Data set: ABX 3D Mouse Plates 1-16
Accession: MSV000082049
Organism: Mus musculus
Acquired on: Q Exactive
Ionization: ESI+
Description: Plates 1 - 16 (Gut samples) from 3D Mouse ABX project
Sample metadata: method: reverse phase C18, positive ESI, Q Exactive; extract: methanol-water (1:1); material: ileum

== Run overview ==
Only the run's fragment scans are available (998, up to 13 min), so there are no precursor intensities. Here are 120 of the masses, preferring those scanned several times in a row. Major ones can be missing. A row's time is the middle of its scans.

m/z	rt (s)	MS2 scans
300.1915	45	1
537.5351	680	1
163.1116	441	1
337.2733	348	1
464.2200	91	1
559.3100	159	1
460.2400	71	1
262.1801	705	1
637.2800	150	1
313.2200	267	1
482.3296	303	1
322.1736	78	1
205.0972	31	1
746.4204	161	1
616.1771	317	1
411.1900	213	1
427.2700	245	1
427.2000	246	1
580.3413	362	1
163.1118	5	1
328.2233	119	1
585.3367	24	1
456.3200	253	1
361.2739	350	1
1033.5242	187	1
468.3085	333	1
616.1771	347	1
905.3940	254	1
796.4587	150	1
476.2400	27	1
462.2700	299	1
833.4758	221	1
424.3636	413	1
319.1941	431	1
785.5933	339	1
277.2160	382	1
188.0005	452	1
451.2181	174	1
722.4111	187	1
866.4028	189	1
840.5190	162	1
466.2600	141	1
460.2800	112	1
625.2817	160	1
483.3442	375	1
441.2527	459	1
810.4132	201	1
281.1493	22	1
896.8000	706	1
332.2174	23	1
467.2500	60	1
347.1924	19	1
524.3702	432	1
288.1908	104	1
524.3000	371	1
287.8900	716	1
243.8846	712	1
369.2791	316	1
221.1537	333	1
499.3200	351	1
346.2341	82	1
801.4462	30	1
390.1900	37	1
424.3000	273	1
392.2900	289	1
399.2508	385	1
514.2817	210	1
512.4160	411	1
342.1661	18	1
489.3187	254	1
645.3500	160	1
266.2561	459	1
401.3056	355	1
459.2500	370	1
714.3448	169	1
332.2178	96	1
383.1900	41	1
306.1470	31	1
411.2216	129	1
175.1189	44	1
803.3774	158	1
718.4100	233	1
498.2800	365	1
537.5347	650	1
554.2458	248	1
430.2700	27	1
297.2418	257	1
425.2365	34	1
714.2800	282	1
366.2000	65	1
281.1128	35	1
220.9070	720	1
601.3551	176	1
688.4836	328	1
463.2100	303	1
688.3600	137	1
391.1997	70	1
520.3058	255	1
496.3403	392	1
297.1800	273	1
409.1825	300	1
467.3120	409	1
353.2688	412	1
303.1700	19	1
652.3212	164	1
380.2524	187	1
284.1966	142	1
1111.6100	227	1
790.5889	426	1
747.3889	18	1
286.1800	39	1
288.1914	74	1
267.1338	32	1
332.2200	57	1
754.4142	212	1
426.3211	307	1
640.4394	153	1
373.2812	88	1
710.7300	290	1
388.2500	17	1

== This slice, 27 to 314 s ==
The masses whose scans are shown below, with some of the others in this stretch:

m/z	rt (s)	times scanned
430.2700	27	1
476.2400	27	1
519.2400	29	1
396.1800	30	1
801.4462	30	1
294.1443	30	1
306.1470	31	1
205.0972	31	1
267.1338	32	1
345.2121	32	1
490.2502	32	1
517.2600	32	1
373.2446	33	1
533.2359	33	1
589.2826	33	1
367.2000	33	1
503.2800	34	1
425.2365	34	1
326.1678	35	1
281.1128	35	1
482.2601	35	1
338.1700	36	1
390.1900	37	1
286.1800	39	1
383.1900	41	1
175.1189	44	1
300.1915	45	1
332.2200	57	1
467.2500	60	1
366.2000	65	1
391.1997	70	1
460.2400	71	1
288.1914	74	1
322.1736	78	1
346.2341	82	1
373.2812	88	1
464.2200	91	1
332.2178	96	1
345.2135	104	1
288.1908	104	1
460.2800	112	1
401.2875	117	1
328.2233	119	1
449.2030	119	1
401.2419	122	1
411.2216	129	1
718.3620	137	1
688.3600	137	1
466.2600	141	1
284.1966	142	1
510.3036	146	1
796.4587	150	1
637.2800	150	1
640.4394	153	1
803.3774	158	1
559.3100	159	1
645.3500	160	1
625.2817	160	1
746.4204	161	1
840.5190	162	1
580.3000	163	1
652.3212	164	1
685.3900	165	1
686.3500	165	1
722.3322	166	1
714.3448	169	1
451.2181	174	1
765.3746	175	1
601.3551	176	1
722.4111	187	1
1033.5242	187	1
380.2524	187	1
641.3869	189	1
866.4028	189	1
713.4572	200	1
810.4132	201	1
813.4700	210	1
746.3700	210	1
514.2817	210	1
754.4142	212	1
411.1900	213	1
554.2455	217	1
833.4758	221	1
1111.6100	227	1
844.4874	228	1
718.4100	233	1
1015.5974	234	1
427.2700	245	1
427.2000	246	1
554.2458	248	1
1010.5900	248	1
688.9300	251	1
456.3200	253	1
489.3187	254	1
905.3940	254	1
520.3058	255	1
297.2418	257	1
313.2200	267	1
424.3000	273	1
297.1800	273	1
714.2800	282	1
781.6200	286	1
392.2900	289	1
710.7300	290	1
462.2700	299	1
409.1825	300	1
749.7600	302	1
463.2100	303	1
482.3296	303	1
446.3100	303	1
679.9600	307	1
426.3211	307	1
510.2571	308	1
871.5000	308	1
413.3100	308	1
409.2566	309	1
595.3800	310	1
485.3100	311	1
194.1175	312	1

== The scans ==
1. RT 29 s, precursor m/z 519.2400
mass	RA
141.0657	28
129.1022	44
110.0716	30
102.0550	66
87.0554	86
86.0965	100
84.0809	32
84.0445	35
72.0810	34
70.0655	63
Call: Small ions: 141.0657 C6H9N2O2+, 110.0716 C5H8N3+, 102.0550 C4H8NO2+, 87.0554 C3H7N2O+, 86.0965 C5H12N+, 84.0809 C5H10N+, 84.0445 C4H6NO+, 72.0810 C4H10N+, 70.0655 C4H8N+. Often a marker: 110.0716 (histidine immonium), 86.0965 (leucine or isoleucine immonium), 84.0809 (lysine or pipecolate immonium); isomers are possible.

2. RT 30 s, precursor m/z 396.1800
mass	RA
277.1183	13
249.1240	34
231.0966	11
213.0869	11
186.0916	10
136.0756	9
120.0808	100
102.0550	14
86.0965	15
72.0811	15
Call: Ion formula probably C15H30N3O7S+. This ion alone may not settle the call. Confidence 0.51.
Peaks: 72.0811: C4H10N+ | 86.0965: C5H12N+ | 102.0550: C4H8NO2+ | 120.0808: C8H10N+ | 136.0756: C8H10NO+ | 186.0916: C12H12NO+ | 213.0869: C9H13N2O4+ | 249.1240: C13H17N2O3+ | 277.1183: C14H17N2O4+

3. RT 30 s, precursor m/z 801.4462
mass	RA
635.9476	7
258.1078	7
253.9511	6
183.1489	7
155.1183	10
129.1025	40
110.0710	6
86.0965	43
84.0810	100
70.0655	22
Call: Ion formula probably C34H61N10O12+. This ion alone may not settle the call. Confidence 0.64.
Peaks: 70.0655: C4H8N+ | 84.0810: C5H10N+ | 86.0965: C5H12N+ | 110.0710: C5H8N3+ | 155.1183: C8H15N2O+ | 183.1489: C10H19N2O+ | 258.1078: C10H16N3O5+

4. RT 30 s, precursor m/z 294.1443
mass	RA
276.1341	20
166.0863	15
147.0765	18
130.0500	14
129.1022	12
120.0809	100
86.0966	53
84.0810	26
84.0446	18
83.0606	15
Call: [M+H]+ of C14H19N3O4; a weak lead is Gln-Phe, NC(=O)CCC(N)C(=O)NC(Cc1ccccc1)C(=O)O or something close to it. Confidence 0.52.
Ranked candidates for C14H19N3O4 [M+H]+: Gln-Phe, NC(=O)CCC(N)C(=O)NC(Cc1ccccc1)C(=O)O: 0.42 | Phe-Gln, NC(=O)CCC(NC(=O)C(N)Cc1ccccc1)C(=O)O: 0.03 | not listed: 0.55
Peaks: 83.0606: C4H7N2+ | 84.0446: C4H6NO+ | 84.0810: C5H10N+ | 86.0966: C5H12N+ | 120.0809: C8H10N+ | 130.0500: C5H8NO3+ | 147.0765: C5H11N2O3+ | 166.0863: C9H12NO2+ | 276.1341: C14H18N3O3+ (loss of H2O)

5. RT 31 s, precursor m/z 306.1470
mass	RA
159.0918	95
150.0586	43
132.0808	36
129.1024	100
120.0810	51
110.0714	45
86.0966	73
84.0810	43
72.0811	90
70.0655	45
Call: Ion formula probably C15H20N3O4+. Confidence 0.64.
Peaks: 70.0655: C4H8N+ | 72.0811: C4H10N+ | 84.0810: C5H10N+ | 86.0966: C5H12N+ | 110.0714: C5H8N3+ | 120.0810: C8H10N+ | 132.0808: C9H10N+ | 159.0918: C10H11N2+

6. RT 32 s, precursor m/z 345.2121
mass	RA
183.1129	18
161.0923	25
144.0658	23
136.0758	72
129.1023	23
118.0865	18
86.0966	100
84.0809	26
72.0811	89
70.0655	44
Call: Likely formula C15H28N4O5 ([M+H]+, ion C15H29N4O5+). A better scan would help confirm this. Confidence 0.85.
Peaks: 70.0655: C4H8N+ | 72.0811: C4H10N+ | 84.0809: C5H10N+ | 86.0966: C5H12N+ | 118.0865: C5H12NO2+ | 136.0758: C8H10NO+ | 144.0658: C6H10NO3+ | 161.0923: C6H13N2O3+ | 183.1129: C9H15N2O2+

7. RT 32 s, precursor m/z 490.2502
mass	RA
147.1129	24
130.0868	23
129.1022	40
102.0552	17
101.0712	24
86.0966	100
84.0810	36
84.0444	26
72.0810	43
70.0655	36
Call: Ion formula probably C20H36N5O9+. Confidence 0.53.
Peaks: 70.0655: C4H8N+ | 72.0810: C4H10N+ | 84.0444: C4H6NO+ | 84.0810: C5H10N+ | 86.0966: C5H12N+ | 101.0712: C4H9N2O+ | 102.0552: C4H8NO2+ | 130.0868: C6H12NO2+ | 147.1129: C6H15N2O2+

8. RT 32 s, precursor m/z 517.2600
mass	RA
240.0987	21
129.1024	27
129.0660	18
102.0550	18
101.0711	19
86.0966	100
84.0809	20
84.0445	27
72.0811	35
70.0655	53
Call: Likely formula C21H36N6O9 ([M+H]+, ion C21H37N6O9+). A better scan would help confirm this. Confidence 0.83.
Ranked candidates for C21H36N6O9 [M+H]+: CC(C)C(NC(=O)C(N)CO)C(=O)NC(CC(N)=O)C(=O)N1CCCC1C(=O)NC(C(=O)O)C(C)O (in silico): 0.11 | not listed: 0.89
Peaks: 70.0655: C4H8N+ | 72.0811: C4H10N+ | 84.0445: C4H6NO+ | 84.0809: C5H10N+ | 86.0966: C5H12N+ | 101.0711: C4H9N2O+ | 102.0550: C4H8NO2+ | 129.0660: C5H9N2O2+ | 240.0987: C10H14N3O4+

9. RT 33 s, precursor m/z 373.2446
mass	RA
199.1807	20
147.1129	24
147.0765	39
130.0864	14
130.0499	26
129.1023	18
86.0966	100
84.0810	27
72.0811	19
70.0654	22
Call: [M+H]+ of C17H32N4O5; a weak lead is Ile-Ile-Gln, CCC(C)C(N)C(=O)NC(C(=O)NC(CCC(N)=O)C(=O)O)C(C)CC or something close to it. Confidence 0.52.
Ranked candidates for C17H32N4O5 [M+H]+: Ile-Ile-Gln, CCC(C)C(N)C(=O)NC(C(=O)NC(CCC(N)=O)C(=O)O)C(C)CC: 0.16 | Ile-Leu-Gln, CCC(C)C(N)C(=O)NC(CC(C)C)C(=O)NC(CCC(N)=O)C(=O)O: 0.05 | Leu-Ile-Gln, CCC(C)C(NC(=O)C(N)CC(C)C)C(=O)NC(CCC(N)=O)C(=O)O: 0.04 | Leu-Leu-Gln, CC(C)CC(N)C(=O)NC(CC(C)C)C(=O)NC(CCC(N)=O)C(=O)O: 0.04 | not listed: 0.71
Peaks: 70.0654: C4H8N+ | 72.0811: C4H10N+ | 84.0810: C5H10N+ | 86.0966: C5H12N+ | 130.0499: C5H8NO3+ | 130.0864: C6H12NO2+ | 147.0765: C5H11N2O3+ | 147.1129: C6H15N2O2+ | 199.1807: C11H23N2O+

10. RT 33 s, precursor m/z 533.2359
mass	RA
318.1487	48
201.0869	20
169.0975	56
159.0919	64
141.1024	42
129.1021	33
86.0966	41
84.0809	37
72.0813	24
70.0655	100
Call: Ion formula probably C24H33N6O8+. This ion alone may not settle the call. Confidence 0.78.
Peaks: 70.0655: C4H8N+ | 72.0813: C4H10N+ | 84.0809: C5H10N+ | 86.0966: C5H12N+ | 141.1024: C7H13N2O+ | 159.0919: C10H11N2+ | 169.0975: C8H13N2O2+ | 201.0869: C8H13N2O4+ | 318.1487: C21H20NO2+

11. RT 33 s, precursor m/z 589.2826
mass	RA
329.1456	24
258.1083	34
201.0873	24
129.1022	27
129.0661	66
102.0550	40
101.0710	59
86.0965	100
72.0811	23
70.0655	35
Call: Likely formula C24H40N6O11 ([M+H]+, ion C24H41N6O11+). Confidence 0.87.
Peaks: 70.0655: C4H8N+ | 72.0811: C4H10N+ | 86.0965: C5H12N+ | 101.0710: C4H9N2O+ | 102.0550: C4H8NO2+ | 129.0661: C5H9N2O2+ | 201.0873: C8H13N2O4+ | 258.1083: C10H16N3O5+

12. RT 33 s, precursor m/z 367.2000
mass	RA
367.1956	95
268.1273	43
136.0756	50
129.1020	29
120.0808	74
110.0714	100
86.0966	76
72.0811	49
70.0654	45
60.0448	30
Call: Small ions: 136.0756 C8H10NO+, 120.0808 C8H10N+, 110.0714 C5H8N3+, 86.0966 C5H12N+, 72.0811 C4H10N+, 70.0654 C4H8N+, 60.0448 C2H6NO+. Often a marker: 136.0756 (tyrosine immonium), 120.0808 (phenylalanine immonium), 110.0714 (histidine immonium); isomers are possible.

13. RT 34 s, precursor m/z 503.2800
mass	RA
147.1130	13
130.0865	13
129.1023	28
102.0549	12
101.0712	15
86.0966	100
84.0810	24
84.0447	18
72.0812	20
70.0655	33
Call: Ion formula probably C21H39N6O8+. This ion alone may not settle the call. Confidence 0.69.
Peaks: 70.0655: C4H8N+ | 72.0812: C4H10N+ | 84.0447: C4H6NO+ | 84.0810: C5H10N+ | 86.0966: C5H12N+ | 101.0712: C4H9N2O+ | 102.0549: C4H8NO2+ | 130.0865: C6H12NO2+ | 147.1130: C6H15N2O2+

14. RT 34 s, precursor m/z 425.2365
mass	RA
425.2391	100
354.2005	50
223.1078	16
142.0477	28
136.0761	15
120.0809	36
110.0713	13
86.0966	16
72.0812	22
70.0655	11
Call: Ion formula probably C18H34N4NaO6+. Confidence 0.69.
Peaks: 70.0655: C4H8N+ | 72.0812: C4H10N+ | 86.0966: C5H12N+ | 110.0713: C5H8N3+ | 120.0809: C8H10N+ | 136.0761: C8H10NO+ | 142.0477: C4H9NNaO3+ | 223.1078: C11H15N2O3+ | 354.2005: C15H29N3NaO5+ (loss of C3H5NO) | 425.2391: C18H34N4NaO6+ precursor

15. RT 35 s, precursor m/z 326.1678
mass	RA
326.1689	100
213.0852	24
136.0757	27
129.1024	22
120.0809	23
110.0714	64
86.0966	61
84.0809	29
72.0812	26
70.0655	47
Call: Ion formula probably C13H25N3NaO5+. Confidence 0.80.
Peaks: 70.0655: C4H8N+ | 72.0812: C4H10N+ | 84.0809: C5H10N+ | 86.0966: C5H12N+ | 110.0714: C5H8N3+ | 120.0809: C8H10N+ | 136.0757: C8H10NO+ | 213.0852: C7H14N2NaO4+ | 326.1689: C13H25N3NaO5+ precursor

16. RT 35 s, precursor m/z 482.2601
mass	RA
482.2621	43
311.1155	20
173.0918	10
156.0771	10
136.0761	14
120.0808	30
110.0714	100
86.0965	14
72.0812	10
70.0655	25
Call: Ion formula probably C20H37N5NaO7+. Confidence 0.75.
Peaks: 70.0655: C4H8N+ | 72.0812: C4H10N+ | 86.0965: C5H12N+ | 110.0714: C5H8N3+ | 120.0808: C8H10N+ | 136.0761: C8H10NO+ | 156.0771: C6H10N3O2+ | 173.0918: C7H13N2O3+ | 482.2621: C20H37N5NaO7+ precursor

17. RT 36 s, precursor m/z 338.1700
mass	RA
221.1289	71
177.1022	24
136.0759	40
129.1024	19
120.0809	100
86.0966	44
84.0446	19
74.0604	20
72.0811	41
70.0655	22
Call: [M+H]+ of C16H23N3O5; a weak lead is Ala-Thr-Phe, CC(N)C(=O)NC(C(=O)NC(Cc1ccccc1)C(=O)O)C(C)O or something close to it. Confidence 0.50.
Peaks: 70.0655: C4H8N+ | 72.0811: C4H10N+ | 74.0604: C3H8NO+ | 84.0446: C4H6NO+ | 86.0966: C5H12N+ | 120.0809: C8H10N+ | 136.0759: C8H10NO+ | 177.1022: C10H13N2O+ | 221.1289: C12H17N2O2+

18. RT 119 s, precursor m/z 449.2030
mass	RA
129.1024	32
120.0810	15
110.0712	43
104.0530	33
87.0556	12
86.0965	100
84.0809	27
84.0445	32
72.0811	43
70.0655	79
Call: Ion formula C21H29N4O7+; adduct and structure open. This ion alone may not settle the call. Confidence 0.95.
Peaks: 70.0655: C4H8N+ | 72.0811: C4H10N+ | 84.0445: C4H6NO+ | 84.0809: C5H10N+ | 86.0965: C5H12N+ | 87.0556: C3H7N2O+ | 110.0712: C5H8N3+ | 120.0810: C8H10N+

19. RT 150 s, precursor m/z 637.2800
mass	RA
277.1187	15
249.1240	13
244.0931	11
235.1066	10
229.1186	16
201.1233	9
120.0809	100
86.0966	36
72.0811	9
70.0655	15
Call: Likely formula C28H40N6O11 ([M+H]+, ion C28H41N6O11+). Confidence 0.94.
Ranked candidates for C28H40N6O11 [M+H]+: CC(C)CC(N)C(=O)NC(CC(=O)O)C(=O)NC(Cc1ccccc1)C(=O)NC(CCC(=O)O)C(=O)NC(CC(N)=O)C(=O)O (in silico): 0.12 | not listed: 0.88
Peaks: 70.0655: C4H8N+ | 72.0811: C4H10N+ | 86.0966: C5H12N+ | 120.0809: C8H10N+ | 201.1233: C9H17N2O3+ | 229.1186: C10H17N2O4+ | 235.1066: C10H13N5O2+• | 244.0931: C9H14N3O5+ | 249.1240: C13H17N2O3+ | 277.1187: C14H17N2O4+

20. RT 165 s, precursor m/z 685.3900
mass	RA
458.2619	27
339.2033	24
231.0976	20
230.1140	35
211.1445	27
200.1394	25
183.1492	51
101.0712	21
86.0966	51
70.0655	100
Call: Ion formula probably C30H53N8O10+. Confidence 0.70.
Peaks: 70.0655: C4H8N+ | 86.0966: C5H12N+ | 101.0712: C4H9N2O+ | 183.1492: C10H19N2O+ | 200.1394: C9H18N3O2+ | 211.1445: C11H19N2O2+ | 230.1140: C9H16N3O4+ | 231.0976: C9H15N2O5+ | 458.2619: C20H36N5O7+

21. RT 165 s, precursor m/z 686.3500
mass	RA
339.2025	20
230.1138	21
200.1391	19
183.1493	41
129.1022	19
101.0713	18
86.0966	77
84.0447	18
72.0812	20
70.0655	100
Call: Likely formula C31H49N7O9 ([M+Na]+, ion C31H49N7NaO9+). This ion alone may not settle the call. Confidence 0.76.
Peaks: 70.0655: C4H8N+ | 72.0812: C4H10N+ | 84.0447: C4H6NO+ | 86.0966: C5H12N+ | 101.0713: C4H9N2O+ | 183.1493: C10H19N2O+ | 200.1391: C9H18N3O2+ | 230.1138: C9H16N3O4+

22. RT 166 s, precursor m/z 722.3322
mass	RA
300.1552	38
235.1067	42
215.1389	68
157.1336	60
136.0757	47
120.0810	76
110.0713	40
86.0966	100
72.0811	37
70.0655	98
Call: Likely formula C32H47N7O12 ([M+H]+, ion C32H48N7O12+). Confidence 0.79.
Peaks: 70.0655: C4H8N+ | 72.0811: C4H10N+ | 86.0966: C5H12N+ | 110.0713: C5H8N3+ | 120.0810: C8H10N+ | 136.0757: C8H10NO+ | 157.1336: C8H17N2O+ | 215.1389: C10H19N2O3+ | 235.1067: C10H13N5O2+• | 300.1552: C13H22N3O5+

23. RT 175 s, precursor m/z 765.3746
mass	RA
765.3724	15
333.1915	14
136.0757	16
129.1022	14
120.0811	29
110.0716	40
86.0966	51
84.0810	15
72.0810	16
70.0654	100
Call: Likely formula C32H54N8O12 ([M+Na]+, ion C32H54N8NaO12+). This ion alone may not settle the call. Confidence 0.90.
Peaks: 70.0654: C4H8N+ | 72.0810: C4H10N+ | 84.0810: C5H10N+ | 86.0966: C5H12N+ | 110.0716: C5H8N3+ | 120.0811: C8H10N+ | 136.0757: C8H10NO+ | 765.3724: C32H54N8NaO12+ precursor

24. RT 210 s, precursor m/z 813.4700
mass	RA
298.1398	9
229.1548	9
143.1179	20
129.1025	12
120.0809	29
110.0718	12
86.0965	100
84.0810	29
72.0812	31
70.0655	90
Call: Likely formula C37H64N8O12 ([M+H]+, ion C37H65N8O12+). Confidence 0.79.
Peaks: 70.0655: C4H8N+ | 72.0812: C4H10N+ | 84.0810: C5H10N+ | 86.0965: C5H12N+ | 110.0718: C5H8N3+ | 120.0809: C8H10N+ | 143.1179: C7H15N2O+ | 229.1548: C11H21N2O3+ | 298.1398: C13H20N3O5+

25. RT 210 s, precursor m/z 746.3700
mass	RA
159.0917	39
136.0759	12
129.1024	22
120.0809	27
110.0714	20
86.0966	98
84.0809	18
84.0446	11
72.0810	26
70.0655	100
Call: Formula candidates: C34H56N3O15+, score 0.49. Small ions: 159.0917 C10H11N2+, 136.0759 C8H10NO+, 120.0809 C8H10N+, 110.0714 C5H8N3+, 86.0966 C5H12N+, 84.0809 C5H10N+, 84.0446 C4H6NO+, 72.0810 C4H10N+, 70.0655 C4H8N+. Often a marker: 159.0917 (tryptophan immonium), 120.0809 (phenylalanine immonium), 110.0714 (histidine immonium); isomers are possible.

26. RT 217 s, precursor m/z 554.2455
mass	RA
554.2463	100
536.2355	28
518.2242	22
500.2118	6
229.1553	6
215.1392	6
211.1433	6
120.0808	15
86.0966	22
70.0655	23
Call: Level 4: C27H33FN7O3P | [M+H]+.
Peaks: 70.0655: C4H8N+ | 86.0966: C5H12N+ | 120.0808: C8H10N+ | 554.2463: C27H34FN7O3P+ precursor

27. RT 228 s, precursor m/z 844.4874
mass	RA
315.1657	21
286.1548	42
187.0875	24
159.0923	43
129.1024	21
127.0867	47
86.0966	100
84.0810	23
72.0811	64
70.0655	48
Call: Small ions: 159.0923 C10H11N2+, 127.0867 C6H11N2O+, 86.0966 C5H12N+, 84.0810 C5H10N+, 72.0811 C4H10N+, 70.0655 C4H8N+. Often a marker: 159.0923 (tryptophan immonium), 86.0966 (leucine or isoleucine immonium), 84.0810 (lysine or pipecolate immonium); isomers are possible.

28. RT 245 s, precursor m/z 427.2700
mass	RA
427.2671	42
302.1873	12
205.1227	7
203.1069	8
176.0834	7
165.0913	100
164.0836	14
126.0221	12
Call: Ion formula probably C24H35N4O3+. This ion alone may not settle the call. Confidence 0.51.
Peaks: 164.0836: C10H12O2+• | 165.0913: C10H13O2+ | 203.1069: C13H15O2+ | 205.1227: C13H17O2+ | 302.1873: C17H24N3O2+ | 427.2671: C24H35N4O3+ precursor

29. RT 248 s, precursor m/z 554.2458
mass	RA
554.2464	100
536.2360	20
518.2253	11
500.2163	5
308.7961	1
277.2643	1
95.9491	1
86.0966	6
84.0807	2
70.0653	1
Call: Losses from the precursor: H2O to 536.2360, 2 H2O to 518.2253. Small ions: 86.0966 C5H12N+, 84.0807 C5H10N+, 70.0653 C4H8N+. Often a marker: 86.0966 (leucine or isoleucine immonium); isomers are possible.

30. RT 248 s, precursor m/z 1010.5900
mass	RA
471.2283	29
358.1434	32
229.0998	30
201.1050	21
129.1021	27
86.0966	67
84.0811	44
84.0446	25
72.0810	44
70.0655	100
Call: Small ions: 86.0966 C5H12N+, 84.0811 C5H10N+, 84.0446 C4H6NO+, 72.0810 C4H10N+, 70.0655 C4H8N+. Often a marker: 86.0966 (leucine or isoleucine immonium), 84.0811 (lysine or pipecolate immonium), 84.0446 (glutamate or glutamine fragment); isomers are possible.

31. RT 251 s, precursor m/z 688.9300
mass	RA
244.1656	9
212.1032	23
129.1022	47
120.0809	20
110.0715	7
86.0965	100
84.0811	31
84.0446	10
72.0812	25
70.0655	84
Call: Small ions: 120.0809 C8H10N+, 110.0715 C5H8N3+, 86.0965 C5H12N+, 84.0811 C5H10N+, 84.0446 C4H6NO+, 72.0812 C4H10N+, 70.0655 C4H8N+. Often a marker: 120.0809 (phenylalanine immonium), 86.0965 (leucine or isoleucine immonium), 84.0811 (lysine or pipecolate immonium); isomers are possible.

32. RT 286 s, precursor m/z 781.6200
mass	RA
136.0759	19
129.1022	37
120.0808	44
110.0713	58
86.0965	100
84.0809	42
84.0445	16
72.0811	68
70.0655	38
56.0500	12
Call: Small ions: 136.0759 C8H10NO+, 120.0808 C8H10N+, 110.0713 C5H8N3+, 86.0965 C5H12N+, 84.0809 C5H10N+, 84.0445 C4H6NO+, 72.0811 C4H10N+, 70.0655 C4H8N+, 56.0500 C3H6N+. Often a marker: 136.0759 (tyrosine immonium), 120.0808 (phenylalanine immonium), 110.0713 (histidine immonium); isomers are possible.

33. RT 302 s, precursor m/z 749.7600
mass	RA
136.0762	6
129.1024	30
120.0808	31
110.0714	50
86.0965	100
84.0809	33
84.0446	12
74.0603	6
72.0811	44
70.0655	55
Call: Formula candidates: C47H97N4O2+, score 0.16. Small ions: 136.0762 C8H10NO+, 120.0808 C8H10N+, 110.0714 C5H8N3+, 86.0965 C5H12N+, 84.0809 C5H10N+, 84.0446 C4H6NO+, 74.0603 C3H8NO+, 72.0811 C4H10N+, 70.0655 C4H8N+. Often a marker: 120.0808 (phenylalanine immonium), 110.0714 (histidine immonium), 86.0965 (leucine or isoleucine immonium); isomers are possible.

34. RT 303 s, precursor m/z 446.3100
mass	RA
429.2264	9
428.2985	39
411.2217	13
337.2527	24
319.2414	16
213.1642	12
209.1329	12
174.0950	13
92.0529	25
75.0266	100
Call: Ion formula probably C27H44NO2S+. Confidence 0.72.
Ranked candidates: CSCCNC(=O)CCC(C)C1CCC2C3C(O)C(O)C4CC(O)CCC4(C)C3CCC12C as [M+H-2H2O]+: 0.17 | CSCCNC(=O)CCC(C)C1CCC2C3C(O)CC4CC(=O)CCC4(C)C3CCC12C as [M+H-H2O]+ (in silico): 0.06 | not listed: 0.77
Peaks: 75.0266: C3H7S+ | 92.0529: C3H10NS+ | 174.0950: C8H16NOS+ | 209.1329: C16H17+ | 213.1642: C16H21+ | 319.2414: C24H31+ | 337.2527: C24H33O+ | 428.2985: C27H42NOS+ (loss of H2O)

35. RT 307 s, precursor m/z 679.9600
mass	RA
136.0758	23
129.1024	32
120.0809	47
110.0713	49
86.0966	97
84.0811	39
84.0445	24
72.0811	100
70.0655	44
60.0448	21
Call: Small ions: 136.0758 C8H10NO+, 120.0809 C8H10N+, 110.0713 C5H8N3+, 86.0966 C5H12N+, 84.0811 C5H10N+, 84.0445 C4H6NO+, 72.0811 C4H10N+, 70.0655 C4H8N+, 60.0448 C2H6NO+. Often a marker: 136.0758 (tyrosine immonium), 120.0809 (phenylalanine immonium), 110.0713 (histidine immonium); isomers are possible.

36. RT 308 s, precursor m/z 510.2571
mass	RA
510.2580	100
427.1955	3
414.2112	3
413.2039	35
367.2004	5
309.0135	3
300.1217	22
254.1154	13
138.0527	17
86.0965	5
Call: Likely formula C26H37N3O6 ([M+Na]+, ion C26H37N3NaO6+). Confidence 0.82. Likely class: Carboxylic acids and derivatives.
Peaks: 86.0965: C5H12N+ | 138.0527: C5H9NNaO2+ | 254.1154: C14H17NNaO2+ | 300.1217: C15H19NNaO4+ | 367.2004: C20H28N2NaO3+ | 413.2039: C21H30N2NaO5+ (loss of C5H7NO) | 510.2580: C26H37N3NaO6+ precursor

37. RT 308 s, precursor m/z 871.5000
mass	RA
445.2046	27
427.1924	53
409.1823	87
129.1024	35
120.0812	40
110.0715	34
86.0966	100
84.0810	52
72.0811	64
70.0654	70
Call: Small ions: 120.0812 C8H10N+, 110.0715 C5H8N3+, 86.0966 C5H12N+, 84.0810 C5H10N+, 72.0811 C4H10N+, 70.0654 C4H8N+. Often a marker: 120.0812 (phenylalanine immonium), 110.0715 (histidine immonium), 86.0966 (leucine or isoleucine immonium); isomers are possible.

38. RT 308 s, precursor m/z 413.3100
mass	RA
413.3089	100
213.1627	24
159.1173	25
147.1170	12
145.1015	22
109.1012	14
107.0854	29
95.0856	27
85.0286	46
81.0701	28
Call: Small ions: 159.1173 C12H15+, 147.1170 C11H15+, 145.1015 C11H13+, 109.1012 C8H13+, 107.0854 C8H11+, 95.0856 C7H11+, 85.0286 C4H5O2+, 81.0701 C6H9+.

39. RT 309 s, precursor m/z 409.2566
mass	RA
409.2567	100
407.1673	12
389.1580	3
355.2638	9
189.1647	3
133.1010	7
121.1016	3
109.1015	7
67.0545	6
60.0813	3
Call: Ion formula probably C21H38NaO6+. This ion alone may not settle the call. Confidence 0.55.
Peaks: 67.0545: C5H7+ | 109.1015: C8H13+ | 121.1016: C9H13+ | 133.1010: C10H13+ | 189.1647: C14H21+ | 409.2567: C21H38NaO6+ precursor

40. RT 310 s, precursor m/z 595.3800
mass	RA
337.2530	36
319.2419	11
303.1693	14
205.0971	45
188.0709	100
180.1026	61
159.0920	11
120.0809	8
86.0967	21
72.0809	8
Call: Small ions: 159.0920 C10H11N2+, 120.0809 C8H10N+, 86.0967 C5H12N+, 72.0809 C4H10N+. Often a marker: 86.0967 (leucine or isoleucine immonium); isomers are possible.

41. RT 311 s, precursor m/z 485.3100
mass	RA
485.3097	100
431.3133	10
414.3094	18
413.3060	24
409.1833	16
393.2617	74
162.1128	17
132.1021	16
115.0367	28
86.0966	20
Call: Small ions: 162.1128 C7H16NO3+, 132.1021 C6H14NO2+, 86.0966 C5H12N+. Often a marker: 86.0966 (leucine or isoleucine immonium); isomers are possible.

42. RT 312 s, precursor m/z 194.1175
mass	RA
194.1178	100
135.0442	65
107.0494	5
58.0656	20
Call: [M]+ of C11H16NO2; best candidate, uncertain: (4-carboxyphenyl)methyl-trimethylazanium, C[N+](C)(C)Cc1ccc(C(=O)O)cc1. Confidence 0.57.
Ranked candidates for C11H16NO2 [M]+: (4-carboxyphenyl)methyl-trimethylazanium, C[N+](C)(C)Cc1ccc(C(=O)O)cc1: 0.57 | (3-carboxyphenyl)methyl-trimethylazanium, C[N+](C)(C)Cc1cccc(C(=O)O)c1: 0.06 | not listed: 0.37
Peaks: 58.0656: C3H8N+ | 107.0494: C7H7O+ (loss of C4H9NO) | 135.0442: C8H7O2+ (loss of C3H9N) | 194.1178: C11H16NO2+ precursor

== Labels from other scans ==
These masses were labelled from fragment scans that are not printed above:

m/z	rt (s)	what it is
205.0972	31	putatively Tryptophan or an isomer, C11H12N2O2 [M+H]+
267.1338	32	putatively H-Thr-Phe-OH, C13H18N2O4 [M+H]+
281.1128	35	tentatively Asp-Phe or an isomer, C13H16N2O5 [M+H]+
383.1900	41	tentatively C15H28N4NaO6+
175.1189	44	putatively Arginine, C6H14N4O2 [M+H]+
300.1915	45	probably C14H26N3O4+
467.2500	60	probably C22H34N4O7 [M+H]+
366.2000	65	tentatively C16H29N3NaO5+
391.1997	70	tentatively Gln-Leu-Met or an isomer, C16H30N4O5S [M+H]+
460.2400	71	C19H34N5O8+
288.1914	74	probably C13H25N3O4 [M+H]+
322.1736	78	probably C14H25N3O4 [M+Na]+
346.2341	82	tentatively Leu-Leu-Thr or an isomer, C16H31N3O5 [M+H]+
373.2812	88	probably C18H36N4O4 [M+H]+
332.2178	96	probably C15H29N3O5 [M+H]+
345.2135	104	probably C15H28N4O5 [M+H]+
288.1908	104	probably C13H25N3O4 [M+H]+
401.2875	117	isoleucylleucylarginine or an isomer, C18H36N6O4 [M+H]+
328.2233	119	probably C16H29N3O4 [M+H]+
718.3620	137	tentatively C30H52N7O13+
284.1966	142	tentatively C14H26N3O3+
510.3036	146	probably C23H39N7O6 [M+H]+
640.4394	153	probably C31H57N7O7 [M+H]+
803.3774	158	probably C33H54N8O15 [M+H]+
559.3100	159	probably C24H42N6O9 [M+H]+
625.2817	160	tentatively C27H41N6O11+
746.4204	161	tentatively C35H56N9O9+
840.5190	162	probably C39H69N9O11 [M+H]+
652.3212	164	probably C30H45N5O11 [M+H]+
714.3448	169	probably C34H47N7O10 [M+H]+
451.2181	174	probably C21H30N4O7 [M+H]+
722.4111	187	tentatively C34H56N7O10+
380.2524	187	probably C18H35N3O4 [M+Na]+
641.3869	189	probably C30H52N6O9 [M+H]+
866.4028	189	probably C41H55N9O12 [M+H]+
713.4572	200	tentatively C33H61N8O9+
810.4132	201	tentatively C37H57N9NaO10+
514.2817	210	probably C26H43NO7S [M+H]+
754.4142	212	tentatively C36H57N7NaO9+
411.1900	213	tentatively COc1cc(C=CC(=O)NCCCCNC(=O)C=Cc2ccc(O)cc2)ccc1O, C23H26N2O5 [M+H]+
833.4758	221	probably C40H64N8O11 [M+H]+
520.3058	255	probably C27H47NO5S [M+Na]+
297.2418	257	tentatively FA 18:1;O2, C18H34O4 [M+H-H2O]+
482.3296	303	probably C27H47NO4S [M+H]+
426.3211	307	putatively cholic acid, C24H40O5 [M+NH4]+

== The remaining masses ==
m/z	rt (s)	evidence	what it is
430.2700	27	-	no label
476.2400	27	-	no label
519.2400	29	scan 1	no label
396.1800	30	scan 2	tentatively C15H30N3O7S+
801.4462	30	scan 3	tentatively C34H61N10O12+
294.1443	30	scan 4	tentatively Gln-Phe or an isomer, C14H19N3O4 [M+H]+
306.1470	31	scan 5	tentatively C15H20N3O4+
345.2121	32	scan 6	probably C15H28N4O5 [M+H]+
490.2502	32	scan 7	tentatively C20H36N5O9+
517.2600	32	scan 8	probably C21H36N6O9 [M+H]+
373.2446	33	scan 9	tentatively Ile-Ile-Gln or an isomer, C17H32N4O5 [M+H]+
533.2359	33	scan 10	tentatively C24H33N6O8+
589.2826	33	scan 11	probably C24H40N6O11 [M+H]+
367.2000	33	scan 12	no label
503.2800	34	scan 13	tentatively C21H39N6O8+
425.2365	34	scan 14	tentatively C18H34N4NaO6+
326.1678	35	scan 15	tentatively C13H25N3NaO5+
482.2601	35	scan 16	tentatively C20H37N5NaO7+
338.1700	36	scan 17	tentatively Ala-Thr-Phe or an isomer, C16H23N3O5 [M+H]+
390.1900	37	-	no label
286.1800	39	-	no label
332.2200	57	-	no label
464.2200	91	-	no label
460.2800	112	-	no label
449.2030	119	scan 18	probably C21H29N4O7+
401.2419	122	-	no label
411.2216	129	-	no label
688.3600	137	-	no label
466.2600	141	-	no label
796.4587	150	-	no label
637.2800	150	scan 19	probably C28H40N6O11 [M+H]+
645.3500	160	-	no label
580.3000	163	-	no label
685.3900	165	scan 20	tentatively C30H53N8O10+
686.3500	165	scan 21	probably C31H49N7O9 [M+Na]+
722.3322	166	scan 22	probably C32H47N7O12 [M+H]+
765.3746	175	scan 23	probably C32H54N8O12 [M+Na]+
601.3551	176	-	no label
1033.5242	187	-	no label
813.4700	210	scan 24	probably C37H64N8O12 [M+H]+
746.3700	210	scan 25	no label
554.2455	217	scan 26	probably C27H33FN7O3P [M+H]+
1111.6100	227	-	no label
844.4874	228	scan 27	no label
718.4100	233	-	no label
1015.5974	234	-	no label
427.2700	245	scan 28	tentatively C24H35N4O3+
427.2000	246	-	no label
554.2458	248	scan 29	no label
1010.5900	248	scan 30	no label
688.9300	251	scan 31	no label
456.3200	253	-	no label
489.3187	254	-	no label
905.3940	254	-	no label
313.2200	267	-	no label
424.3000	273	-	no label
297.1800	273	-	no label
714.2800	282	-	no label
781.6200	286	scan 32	no label
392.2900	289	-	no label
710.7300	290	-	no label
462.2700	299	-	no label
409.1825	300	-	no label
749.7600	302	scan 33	no label
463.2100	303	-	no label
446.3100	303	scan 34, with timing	probably [M+H-2H2O]+ of the molecule that gives 482.3296 (C27H47NO4S)
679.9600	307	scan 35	no label
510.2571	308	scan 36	probably C26H37N3O6 [M+Na]+
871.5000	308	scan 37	no label
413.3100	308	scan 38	no label
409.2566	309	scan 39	tentatively C21H38NaO6+
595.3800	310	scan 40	no label
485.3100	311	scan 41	no label
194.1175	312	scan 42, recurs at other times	tentatively (4-carboxyphenyl)methyl-trimethylazanium, C11H16NO2 [M]+, usually a lab contaminant (perhaps background, or a peak's tail)

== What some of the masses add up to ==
- At 303 s, 2 masses probably come from one molecule, C27H47NO4S: 482.3296 [M+H]+ and 446.3100 [M+H-2H2O]+.